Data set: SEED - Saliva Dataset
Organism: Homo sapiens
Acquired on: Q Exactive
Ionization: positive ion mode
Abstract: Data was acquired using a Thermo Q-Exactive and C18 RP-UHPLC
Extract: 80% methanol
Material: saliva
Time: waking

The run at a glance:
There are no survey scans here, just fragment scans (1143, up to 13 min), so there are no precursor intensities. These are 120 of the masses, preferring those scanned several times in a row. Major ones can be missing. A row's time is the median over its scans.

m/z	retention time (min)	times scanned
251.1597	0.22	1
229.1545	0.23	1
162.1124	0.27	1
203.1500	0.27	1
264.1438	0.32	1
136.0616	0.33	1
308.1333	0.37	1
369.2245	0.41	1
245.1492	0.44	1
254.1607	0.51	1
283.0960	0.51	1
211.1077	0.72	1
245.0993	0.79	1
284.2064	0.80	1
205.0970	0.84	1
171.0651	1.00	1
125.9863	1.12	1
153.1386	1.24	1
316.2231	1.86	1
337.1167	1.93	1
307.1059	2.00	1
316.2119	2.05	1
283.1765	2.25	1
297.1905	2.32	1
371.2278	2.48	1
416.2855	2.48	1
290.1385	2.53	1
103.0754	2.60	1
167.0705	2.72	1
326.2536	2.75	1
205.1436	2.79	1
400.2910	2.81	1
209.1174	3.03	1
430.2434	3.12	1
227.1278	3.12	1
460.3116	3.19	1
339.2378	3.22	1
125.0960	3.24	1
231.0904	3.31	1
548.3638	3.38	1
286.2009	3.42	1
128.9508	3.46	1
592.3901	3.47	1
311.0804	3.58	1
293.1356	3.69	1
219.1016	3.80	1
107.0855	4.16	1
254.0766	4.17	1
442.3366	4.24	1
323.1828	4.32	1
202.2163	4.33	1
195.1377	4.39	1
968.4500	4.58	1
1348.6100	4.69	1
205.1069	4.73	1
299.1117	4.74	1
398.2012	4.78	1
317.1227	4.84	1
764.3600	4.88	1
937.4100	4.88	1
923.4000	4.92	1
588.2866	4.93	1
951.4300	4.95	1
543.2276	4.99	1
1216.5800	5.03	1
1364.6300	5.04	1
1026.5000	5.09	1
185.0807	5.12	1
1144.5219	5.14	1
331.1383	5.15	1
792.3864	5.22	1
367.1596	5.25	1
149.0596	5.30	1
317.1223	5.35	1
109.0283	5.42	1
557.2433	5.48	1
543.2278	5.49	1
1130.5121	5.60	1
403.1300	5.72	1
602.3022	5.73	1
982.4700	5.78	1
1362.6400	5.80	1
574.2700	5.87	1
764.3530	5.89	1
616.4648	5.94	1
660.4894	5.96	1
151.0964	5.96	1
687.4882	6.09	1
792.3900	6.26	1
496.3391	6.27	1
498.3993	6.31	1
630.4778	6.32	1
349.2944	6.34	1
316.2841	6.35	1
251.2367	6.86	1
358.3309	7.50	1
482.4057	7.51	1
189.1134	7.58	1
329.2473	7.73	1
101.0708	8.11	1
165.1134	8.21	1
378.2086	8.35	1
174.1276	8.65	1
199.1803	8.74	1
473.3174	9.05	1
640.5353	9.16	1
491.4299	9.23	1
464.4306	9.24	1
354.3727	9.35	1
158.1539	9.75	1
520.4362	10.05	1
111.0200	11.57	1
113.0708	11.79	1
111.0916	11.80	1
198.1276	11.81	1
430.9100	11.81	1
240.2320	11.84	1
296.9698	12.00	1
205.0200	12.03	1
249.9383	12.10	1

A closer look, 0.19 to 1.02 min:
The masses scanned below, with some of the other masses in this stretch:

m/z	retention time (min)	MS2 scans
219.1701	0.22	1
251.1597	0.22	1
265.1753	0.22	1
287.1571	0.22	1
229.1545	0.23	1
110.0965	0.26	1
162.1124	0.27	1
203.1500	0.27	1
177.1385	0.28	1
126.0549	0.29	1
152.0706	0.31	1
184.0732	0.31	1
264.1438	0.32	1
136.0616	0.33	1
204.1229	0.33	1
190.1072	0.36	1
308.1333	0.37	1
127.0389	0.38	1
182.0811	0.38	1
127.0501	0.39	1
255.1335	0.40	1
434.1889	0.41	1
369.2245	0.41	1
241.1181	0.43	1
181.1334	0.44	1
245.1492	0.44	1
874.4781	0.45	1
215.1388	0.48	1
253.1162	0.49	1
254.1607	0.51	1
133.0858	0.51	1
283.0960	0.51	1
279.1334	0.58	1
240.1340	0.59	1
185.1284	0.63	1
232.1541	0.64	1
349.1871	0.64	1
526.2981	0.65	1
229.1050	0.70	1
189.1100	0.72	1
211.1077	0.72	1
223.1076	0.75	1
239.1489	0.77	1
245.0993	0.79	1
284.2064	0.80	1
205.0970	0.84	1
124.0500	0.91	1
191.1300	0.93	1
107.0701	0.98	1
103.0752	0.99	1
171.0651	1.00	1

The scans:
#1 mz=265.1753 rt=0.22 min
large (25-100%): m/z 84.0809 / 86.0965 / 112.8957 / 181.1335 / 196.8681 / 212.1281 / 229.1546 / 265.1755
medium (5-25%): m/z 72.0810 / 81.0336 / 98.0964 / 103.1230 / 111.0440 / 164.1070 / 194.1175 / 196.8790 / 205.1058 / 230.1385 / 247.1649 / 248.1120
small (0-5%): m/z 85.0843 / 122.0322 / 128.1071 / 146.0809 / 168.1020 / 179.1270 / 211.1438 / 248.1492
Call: C11H25N2O5+; most likely C11H24N2O5 as [M+H]+. No structure assigned. Estimated probability 0.96.
Assigned peaks: m/z 72.0810 C4H10N+; m/z 81.0336 C5H5O+; m/z 84.0809 C5H10N+; m/z 86.0965 C5H12N+; m/z 98.0964 C6H12N+; m/z 103.1230 C5H15N2+; m/z 111.0440 C6H7O2+; m/z 164.1070 C10H14NO+; m/z 181.1335 C10H17N2O+; m/z 194.1175 C11H16NO2+; m/z 212.1281 C11H18NO3+ loss of 2 H2O + NH3; m/z 229.1546 C11H21N2O3+ loss of 2 H2O; m/z 230.1385 C11H20NO4+ loss of H2O + NH3; m/z 247.1649 C11H23N2O4+ loss of H2O; m/z 265.1755 precursor
Structure candidates for C11H24N2O5 [M+H]+, most likely first: 0.13 NCCCCCNCC(=O)C(O)C(O)C(O)CO (in silico); 0.03 NCCCCCNC(C=O)C(O)C(O)C(O)CO (in silico); 0.84 not listed

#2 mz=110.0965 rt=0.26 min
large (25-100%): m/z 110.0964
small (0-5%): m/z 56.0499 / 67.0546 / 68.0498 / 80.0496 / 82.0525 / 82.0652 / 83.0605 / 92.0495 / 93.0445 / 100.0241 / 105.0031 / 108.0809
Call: C7H12N+; most likely C7H11N as [M+H]+. No structure assigned.

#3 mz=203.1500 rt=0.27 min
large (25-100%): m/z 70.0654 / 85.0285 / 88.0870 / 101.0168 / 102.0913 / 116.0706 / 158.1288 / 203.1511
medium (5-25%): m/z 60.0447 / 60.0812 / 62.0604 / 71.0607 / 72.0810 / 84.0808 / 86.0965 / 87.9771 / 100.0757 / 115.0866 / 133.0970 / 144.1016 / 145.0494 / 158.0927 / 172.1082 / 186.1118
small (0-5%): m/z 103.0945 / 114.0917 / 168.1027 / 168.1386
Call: C8H19N4O2+; most likely C8H18N4O2 as [M+H]+. No structure assigned. Estimated probability 0.78. Likely class: Carboxylic acids and derivatives.
Assigned peaks: m/z 60.0447 C2H6NO+; m/z 60.0812 C3H10N+; m/z 62.0604 C2H8NO+; m/z 70.0654 C4H8N+; m/z 71.0607 C3H7N2+; m/z 72.0810 C4H10N+; m/z 84.0808 C5H10N+; m/z 85.0285 C4H5O2+; m/z 86.0965 C5H12N+; m/z 88.0870 C3H10N3+; m/z 100.0757 C5H10NO+; m/z 102.0913 C5H12NO+; m/z 114.0917 C6H12NO+ loss of C2H7N3O; m/z 115.0866 C5H11N2O+ loss of C3H8N2O; m/z 116.0706 C5H10NO2+ loss of C3H9N3; m/z 133.0970 C5H13N2O2+ loss of C3H6N2; m/z 144.1016 C7H14NO2+ loss of CH5N3; m/z 158.0927 C6H12N3O2+ loss of C2H7N; m/z 158.1288 C7H16N3O+ loss of CH3NO; m/z 172.1082 C7H14N3O2+ loss of CH5N; m/z 203.1511 precursor
Structure candidates for C8H18N4O2 [M+H]+, most likely first: 0.22 Symmetric dimethylarginine, CN=C(NC)NCCCC(N)C(=O)O; 0.78 not listed

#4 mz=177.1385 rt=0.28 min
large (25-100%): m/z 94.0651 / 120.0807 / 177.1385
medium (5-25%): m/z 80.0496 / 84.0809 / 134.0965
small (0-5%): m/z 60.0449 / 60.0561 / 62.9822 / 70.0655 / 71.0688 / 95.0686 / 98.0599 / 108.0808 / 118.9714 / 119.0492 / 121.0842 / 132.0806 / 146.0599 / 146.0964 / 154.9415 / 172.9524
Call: The ion is C11H17N2+. Estimated probability 1.00.
Assigned peaks: m/z 80.0496 C5H6N+ loss of C6H11N; m/z 84.0809 C5H10N+ loss of C6H7N; m/z 94.0651 C6H8N+ loss of C5H9N; m/z 120.0807 C8H10N+ loss of C3H7N; m/z 134.0965 C9H12N+ loss of C2H5N; m/z 177.1385 precursor
Structure candidates, most likely first: 0.20 N-Methylnicotinium, CN1CCCC1c1ccc[n+](C)c1 as [M]+; 0.06 Methylnicotine, Cc1ccc(C2CCCN2C)cn1 as [M+H]+; 0.74 not listed

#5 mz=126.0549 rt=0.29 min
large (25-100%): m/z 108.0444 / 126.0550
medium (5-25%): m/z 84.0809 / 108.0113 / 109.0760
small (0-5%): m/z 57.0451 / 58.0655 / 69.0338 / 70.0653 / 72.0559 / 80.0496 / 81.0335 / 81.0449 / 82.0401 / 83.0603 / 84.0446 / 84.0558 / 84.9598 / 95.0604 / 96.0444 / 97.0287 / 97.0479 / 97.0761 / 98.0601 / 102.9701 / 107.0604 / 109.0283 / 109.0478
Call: C6H8NO2+; most likely C6H7NO2 as [M+H]+. No structure assigned. Estimated probability 0.97.
Assigned peaks: m/z 80.0496 C5H6N+ loss of CH2O2; m/z 81.0335 C5H5O+ loss of CH3NO; m/z 84.0446 C4H6NO+ loss of C2H2O; m/z 108.0444 C6H6NO+ loss of H2O; m/z 126.0550 precursor
Structure candidates for C6H7NO2 [M+H]+, most likely first: 0.08 4-Aminocatechol, Nc1ccc(O)c(O)c1; 0.04 4-iminocyclohexa-1,5-diene-1,3-diol, N=C1C=CC(O)=CC1O; 0.88 not listed

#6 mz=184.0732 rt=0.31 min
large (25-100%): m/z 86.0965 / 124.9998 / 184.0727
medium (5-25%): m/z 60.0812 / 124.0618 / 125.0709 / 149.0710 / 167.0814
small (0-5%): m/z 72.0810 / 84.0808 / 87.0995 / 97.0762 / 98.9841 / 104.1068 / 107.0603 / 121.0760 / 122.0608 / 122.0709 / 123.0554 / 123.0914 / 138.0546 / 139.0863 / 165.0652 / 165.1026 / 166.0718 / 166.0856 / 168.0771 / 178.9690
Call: C7H15KNO2+; most likely C7H15NO2 as [M+K]+. No structure assigned. This ion alone may not settle the call. Estimated probability 0.75.
Assigned peaks: m/z 60.0812 C3H10N+; m/z 72.0810 C4H10N+; m/z 86.0965 C5H12N+ loss of C2H3KO2; m/z 124.9998 C4H6KO2+ loss of C3H9N; m/z 184.0727 precursor

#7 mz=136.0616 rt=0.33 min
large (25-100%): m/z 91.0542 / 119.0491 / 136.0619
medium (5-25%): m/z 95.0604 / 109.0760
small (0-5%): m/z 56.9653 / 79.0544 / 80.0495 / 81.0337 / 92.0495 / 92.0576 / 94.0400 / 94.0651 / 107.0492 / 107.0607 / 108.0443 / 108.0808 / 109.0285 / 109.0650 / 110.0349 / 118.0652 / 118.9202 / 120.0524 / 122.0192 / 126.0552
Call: The ion is C5H6N5+.

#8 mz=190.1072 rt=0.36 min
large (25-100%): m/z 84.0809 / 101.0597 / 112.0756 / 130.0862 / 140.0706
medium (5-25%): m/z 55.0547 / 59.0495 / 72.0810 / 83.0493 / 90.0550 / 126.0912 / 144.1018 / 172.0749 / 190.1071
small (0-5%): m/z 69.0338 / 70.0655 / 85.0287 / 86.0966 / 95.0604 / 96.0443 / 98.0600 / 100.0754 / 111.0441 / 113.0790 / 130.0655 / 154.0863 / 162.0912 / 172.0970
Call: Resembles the [M+H]+ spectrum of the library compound (CC(NCCCC(=O)O)C(=O)O, m/z 176.0917); the precursor differs by +CH2. Formula C8H15NO4, [M+H]+. The formula is firmer than the structure.
Assigned peaks: m/z 69.0338 C4H5O+; m/z 83.0493 C5H7O+; m/z 84.0809 C5H10N+; m/z 90.0550 C3H8NO2+; m/z 101.0597 C5H9O2+ loss of C3H7NO2; m/z 112.0756 C6H10NO+ loss of C2H6O3; m/z 126.0912 C7H12NO+ loss of CH2O2 + H2O; m/z 130.0862 C6H12NO2+ loss of C2H4O2; m/z 140.0706 C7H10NO2+; m/z 144.1018 C7H14NO2+ loss of CH2O2; m/z 154.0863 C8H12NO2+ loss of 2 H2O; m/z 172.0970 C8H14NO3+ loss of H2O; m/z 190.1071 precursor

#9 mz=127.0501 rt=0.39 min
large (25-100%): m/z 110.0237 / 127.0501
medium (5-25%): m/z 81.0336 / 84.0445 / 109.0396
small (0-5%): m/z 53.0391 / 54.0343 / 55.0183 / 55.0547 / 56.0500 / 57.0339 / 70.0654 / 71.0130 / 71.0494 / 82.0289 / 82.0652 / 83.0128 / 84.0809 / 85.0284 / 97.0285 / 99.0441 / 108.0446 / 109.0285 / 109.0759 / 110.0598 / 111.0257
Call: C5H6N2O2, [M+H]+: Thymine or an isomer (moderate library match). Cc1cnc(O)nc1O.
Assigned peaks: m/z 54.0343 C3H4N+ loss of C2H3NO2; m/z 56.0500 C3H6N+ loss of C2HNO2; m/z 82.0289 C4H4NO+ loss of CH3NO; m/z 84.0445 C4H6NO+ loss of HNCO; m/z 109.0396 C5H5N2O+ loss of H2O; m/z 110.0237 C5H4NO2+ loss of NH3; m/z 127.0501 precursor

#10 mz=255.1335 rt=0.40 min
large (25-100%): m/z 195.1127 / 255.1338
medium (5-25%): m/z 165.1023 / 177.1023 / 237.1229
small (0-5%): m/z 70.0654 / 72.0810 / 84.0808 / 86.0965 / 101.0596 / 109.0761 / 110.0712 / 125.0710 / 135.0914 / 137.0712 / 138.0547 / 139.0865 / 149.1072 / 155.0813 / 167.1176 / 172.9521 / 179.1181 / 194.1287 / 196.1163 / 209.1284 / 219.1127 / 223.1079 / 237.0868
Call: C12H19N2O4+; most likely C12H18N2O4 as [M+H]+. No structure assigned. Estimated probability 0.85.
Assigned peaks: m/z 70.0654 C4H8N+; m/z 72.0810 C4H10N+; m/z 84.0808 C5H10N+; m/z 86.0965 C5H12N+; m/z 101.0596 C5H9O2+; m/z 125.0710 C6H9N2O+; m/z 135.0914 C8H11N2+; m/z 149.1072 C9H13N2+; m/z 155.0813 C7H11N2O2+; m/z 165.1023 C9H13N2O+ loss of C3H6O3; m/z 167.1176 C9H15N2O+ loss of C3H4O3; m/z 177.1023 C10H13N2O+ loss of C2H6O3; m/z 179.1181 C10H15N2O+ loss of C2H4O3; m/z 195.1127 C10H15N2O2+ loss of C2H4O2; m/z 209.1284 C11H17N2O2+ loss of CH2O2; m/z 219.1127 C12H15N2O2+ loss of 2 H2O; m/z 223.1079 C11H15N2O3+ loss of CH4O; m/z 237.1229 C12H17N2O3+ loss of H2O; m/z 255.1338 precursor

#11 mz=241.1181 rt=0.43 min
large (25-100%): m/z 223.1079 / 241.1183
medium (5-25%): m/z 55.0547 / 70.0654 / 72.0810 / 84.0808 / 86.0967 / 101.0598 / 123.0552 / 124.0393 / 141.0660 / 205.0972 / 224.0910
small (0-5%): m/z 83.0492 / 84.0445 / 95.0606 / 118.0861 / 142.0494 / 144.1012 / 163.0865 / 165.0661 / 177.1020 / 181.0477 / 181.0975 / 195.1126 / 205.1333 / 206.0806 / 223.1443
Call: The ion is C11H17N2O4+. Estimated probability 0.99.
Assigned peaks: m/z 55.0547 C4H7+; m/z 70.0654 C4H8N+; m/z 72.0810 C4H10N+; m/z 83.0492 C5H7O+; m/z 84.0445 C4H6NO+; m/z 84.0808 C5H10N+; m/z 86.0967 C5H12N+; m/z 95.0606 C5H7N2+; m/z 101.0598 C5H9O2+; m/z 118.0861 C5H12NO2+; m/z 123.0552 C6H7N2O+; m/z 124.0393 C6H6NO2+; m/z 141.0660 C6H9N2O2+; m/z 142.0494 C6H8NO3+ loss of C5H9NO; m/z 144.1012 C7H14NO2+ loss of C4H3NO2; m/z 163.0865 C9H11N2O+ loss of C2H6O3; m/z 165.0661 C8H9N2O2+ loss of C3H8O2; m/z 177.1020 C10H13N2O+ loss of CH2O2 + H2O; m/z 181.0975 C9H13N2O2+ loss of C2H4O2; m/z 195.1126 C10H15N2O2+ loss of CH2O2; m/z 205.0972 C11H13N2O2+ loss of 2 H2O; m/z 206.0806 C11H12NO3+ loss of H2O + NH3; m/z 223.1079 C11H15N2O3+ loss of H2O; m/z 224.0910 C11H14NO4+ loss of NH3; m/z 241.1183 precursor

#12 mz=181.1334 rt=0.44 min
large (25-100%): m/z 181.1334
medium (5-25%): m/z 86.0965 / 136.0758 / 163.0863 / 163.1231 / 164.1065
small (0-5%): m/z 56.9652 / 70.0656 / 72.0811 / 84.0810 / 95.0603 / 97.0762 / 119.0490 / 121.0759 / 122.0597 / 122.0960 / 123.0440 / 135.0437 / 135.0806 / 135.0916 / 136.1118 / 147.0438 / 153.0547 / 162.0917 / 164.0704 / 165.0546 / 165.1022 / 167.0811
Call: C10H17N2O+; most likely C10H16N2O as [M+H]+. No structure assigned. Estimated probability 0.80.
Assigned peaks: m/z 70.0656 C4H8N+; m/z 72.0811 C4H10N+; m/z 84.0810 C5H10N+ loss of C5H7NO; m/z 86.0965 C5H12N+ loss of C5H5NO; m/z 95.0603 C5H7N2+ loss of C5H10O; m/z 97.0762 C5H9N2+ loss of C5H8O; m/z 121.0759 C7H9N2+ loss of C3H8O; m/z 122.0597 C7H8NO+ loss of C3H9N; m/z 122.0960 C8H12N+ loss of C2H5NO; m/z 135.0806 C9H11O+ loss of CH6N2; m/z 135.0916 C8H11N2+ loss of C2H6O; m/z 136.0758 C8H10NO+ loss of C2H7N; m/z 136.1118 C9H14N+ loss of CH3NO; m/z 163.1231 C10H15N2+ loss of H2O; m/z 164.1065 C10H14NO+ loss of NH3; m/z 165.1022 C9H13N2O+ loss of CH4; m/z 181.1334 precursor

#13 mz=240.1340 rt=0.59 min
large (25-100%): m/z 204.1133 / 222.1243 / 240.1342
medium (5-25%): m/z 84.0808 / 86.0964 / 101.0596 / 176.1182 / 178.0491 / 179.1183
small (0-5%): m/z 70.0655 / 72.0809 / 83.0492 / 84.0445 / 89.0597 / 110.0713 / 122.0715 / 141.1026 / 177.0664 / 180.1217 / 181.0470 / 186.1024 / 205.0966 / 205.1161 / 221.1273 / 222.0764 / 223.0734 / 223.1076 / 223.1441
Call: C11H18N3O3+; most likely C11H17N3O3 as [M+H]+. No structure assigned. Estimated probability 0.93.
Assigned peaks: m/z 83.0492 C5H7O+; m/z 84.0445 C4H6NO+; m/z 84.0808 C5H10N+; m/z 86.0964 C5H12N+; m/z 101.0596 C5H9O2+; m/z 176.1182 C10H14N3+ loss of CH2O2 + H2O; m/z 177.0664 C9H9N2O2+; m/z 179.1183 C10H15N2O+ loss of CH3NO2; m/z 204.1133 C11H14N3O+ loss of 2 H2O; m/z 205.0966 C11H13N2O2+ loss of H2O + NH3; m/z 222.1243 C11H16N3O2+ loss of H2O; m/z 223.1076 C11H15N2O3+ loss of NH3; m/z 240.1342 precursor

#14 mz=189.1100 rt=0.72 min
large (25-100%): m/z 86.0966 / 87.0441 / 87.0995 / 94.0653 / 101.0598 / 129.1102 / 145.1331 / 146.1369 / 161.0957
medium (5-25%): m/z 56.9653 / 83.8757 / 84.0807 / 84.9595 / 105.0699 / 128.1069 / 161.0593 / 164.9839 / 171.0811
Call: By mass alone: 94.0653 C6H8N+, 86.0966 C5H12N+, 84.0807 C5H10N+. Possible markers: 86.0966 (leucine or isoleucine immonium), 84.0807 (lysine or pipecolate immonium). No formula scored well. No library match.

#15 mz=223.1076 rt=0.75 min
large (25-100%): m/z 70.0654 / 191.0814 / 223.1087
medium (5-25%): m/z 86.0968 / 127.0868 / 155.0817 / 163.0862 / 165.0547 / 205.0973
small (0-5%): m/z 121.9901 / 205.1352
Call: The ion is C11H15N2O3+. Estimated probability 0.97.
Assigned peaks: m/z 70.0654 C4H8N+; m/z 86.0968 C5H12N+; m/z 127.0868 C6H11N2O+ loss of C5H4O2; m/z 155.0817 C7H11N2O2+ loss of C4H4O; m/z 163.0862 C9H11N2O+ loss of C2H4O2; m/z 165.0547 C9H9O3+ loss of C2H6N2; m/z 191.0814 C10H11N2O2+ loss of CH4O; m/z 205.0973 C11H13N2O2+ loss of H2O; m/z 223.1087 precursor

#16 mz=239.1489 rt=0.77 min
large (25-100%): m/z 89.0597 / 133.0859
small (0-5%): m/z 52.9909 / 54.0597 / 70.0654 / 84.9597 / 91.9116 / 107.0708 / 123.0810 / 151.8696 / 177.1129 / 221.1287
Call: The ion is C10H23O6+. May be an in-source fragment. Estimated probability 1.00.
Assigned peaks: m/z 89.0597 C4H9O2+; m/z 133.0859 C6H13O3+

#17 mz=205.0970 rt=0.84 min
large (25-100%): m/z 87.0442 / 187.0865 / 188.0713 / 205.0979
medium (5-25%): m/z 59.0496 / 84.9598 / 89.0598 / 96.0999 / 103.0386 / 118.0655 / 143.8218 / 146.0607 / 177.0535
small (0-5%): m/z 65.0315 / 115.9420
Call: C11H13N2O2+; most likely C11H12N2O2 as [M+H]+. No structure assigned. Estimated probability 0.85.
Assigned peaks: m/z 59.0496 C3H7O+; m/z 87.0442 C4H7O2+; m/z 118.0655 C8H8N+ loss of C3H5NO2; m/z 146.0607 C9H8NO+ loss of C2H5NO; m/z 187.0865 C11H11N2O+ loss of H2O; m/z 188.0713 C11H10NO2+ loss of NH3; m/z 205.0979 precursor
Structure candidates for C11H12N2O2 [M+H]+, most likely first: 0.13 Tryptophan, NC(Cc1c[nH]c2ccccc12)C(=O)O; 0.04 1-[4-(1,5-dihydropyrazol-2-yl)-2-hydroxyphenyl]ethanone, CC(=O)c1ccc(N2C=CCN2)cc1O; 0.83 not listed

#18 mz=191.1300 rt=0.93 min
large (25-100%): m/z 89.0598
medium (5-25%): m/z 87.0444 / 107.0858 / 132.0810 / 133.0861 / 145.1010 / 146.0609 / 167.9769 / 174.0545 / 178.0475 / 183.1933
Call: By mass alone: 145.1010 C11H13+, 132.0810 C9H10N+, 87.0444 C4H7O2+. No formula scored well. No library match.

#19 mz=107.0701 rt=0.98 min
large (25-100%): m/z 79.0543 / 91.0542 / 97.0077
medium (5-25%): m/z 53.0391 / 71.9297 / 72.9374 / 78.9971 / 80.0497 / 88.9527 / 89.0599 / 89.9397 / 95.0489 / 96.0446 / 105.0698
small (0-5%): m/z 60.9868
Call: C4H11O3+; most likely C4H10O3 as [M+H]+. No structure assigned. Some main peaks are unassigned, so the spectrum may be mixed.

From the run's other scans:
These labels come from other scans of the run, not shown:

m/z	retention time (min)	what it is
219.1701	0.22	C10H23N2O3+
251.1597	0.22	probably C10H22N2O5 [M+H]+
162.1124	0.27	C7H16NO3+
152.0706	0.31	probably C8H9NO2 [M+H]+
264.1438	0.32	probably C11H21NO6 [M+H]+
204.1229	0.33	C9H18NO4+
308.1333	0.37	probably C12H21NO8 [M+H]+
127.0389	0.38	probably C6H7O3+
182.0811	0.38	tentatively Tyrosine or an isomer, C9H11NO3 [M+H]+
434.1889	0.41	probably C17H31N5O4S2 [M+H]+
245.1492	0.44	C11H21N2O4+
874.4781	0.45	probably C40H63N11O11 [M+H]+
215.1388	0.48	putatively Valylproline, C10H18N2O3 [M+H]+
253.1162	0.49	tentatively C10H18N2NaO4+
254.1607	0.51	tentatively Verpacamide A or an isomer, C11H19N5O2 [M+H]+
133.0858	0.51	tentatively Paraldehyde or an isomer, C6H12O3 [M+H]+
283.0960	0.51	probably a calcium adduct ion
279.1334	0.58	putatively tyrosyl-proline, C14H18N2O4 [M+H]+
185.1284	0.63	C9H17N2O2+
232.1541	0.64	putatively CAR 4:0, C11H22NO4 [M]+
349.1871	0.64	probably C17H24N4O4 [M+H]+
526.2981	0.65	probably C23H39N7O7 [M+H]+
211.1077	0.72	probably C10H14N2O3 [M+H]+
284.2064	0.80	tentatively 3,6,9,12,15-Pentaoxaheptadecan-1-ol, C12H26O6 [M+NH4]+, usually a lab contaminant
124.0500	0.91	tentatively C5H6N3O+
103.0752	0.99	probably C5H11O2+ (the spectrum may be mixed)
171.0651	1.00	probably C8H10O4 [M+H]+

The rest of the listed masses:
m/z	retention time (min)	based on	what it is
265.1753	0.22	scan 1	probably C11H24N2O5 [M+H]+
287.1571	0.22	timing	probably [M+Na]+ of the molecule that gives 265.1753 (C11H24N2O5)
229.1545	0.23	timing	probably [M+H-2H2O]+ of the molecule that gives 265.1753 (C11H24N2O5)
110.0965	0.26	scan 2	probably C7H11N [M+H]+
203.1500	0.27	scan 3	probably C8H18N4O2 [M+H]+
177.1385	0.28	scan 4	C11H17N2+
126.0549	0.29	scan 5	probably C6H7NO2 [M+H]+
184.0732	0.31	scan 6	probably C7H15NO2 [M+K]+
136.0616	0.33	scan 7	probably C5H6N5+
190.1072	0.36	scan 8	probably C8H15NO4 [M+H]+
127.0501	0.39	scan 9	tentatively Thymine or an isomer, C5H6N2O2 [M+H]+
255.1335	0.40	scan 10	probably C12H18N2O4 [M+H]+
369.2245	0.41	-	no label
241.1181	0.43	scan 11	C11H17N2O4+
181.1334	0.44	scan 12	probably C10H16N2O [M+H]+
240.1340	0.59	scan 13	probably C11H17N3O3 [M+H]+
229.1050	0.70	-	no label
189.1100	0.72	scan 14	no label
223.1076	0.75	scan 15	C11H15N2O3+
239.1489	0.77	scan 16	C10H23O6+
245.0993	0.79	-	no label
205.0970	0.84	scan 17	probably C11H12N2O2 [M+H]+
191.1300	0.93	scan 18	no label
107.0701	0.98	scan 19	probably C4H10O3 [M+H]+ (the spectrum may be mixed)

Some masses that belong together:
- At 0.22 min, 3 masses probably come from one molecule, C11H24N2O5: 265.1753 [M+H]+, 287.1571 [M+Na]+ and 229.1545 [M+H-2H2O]+.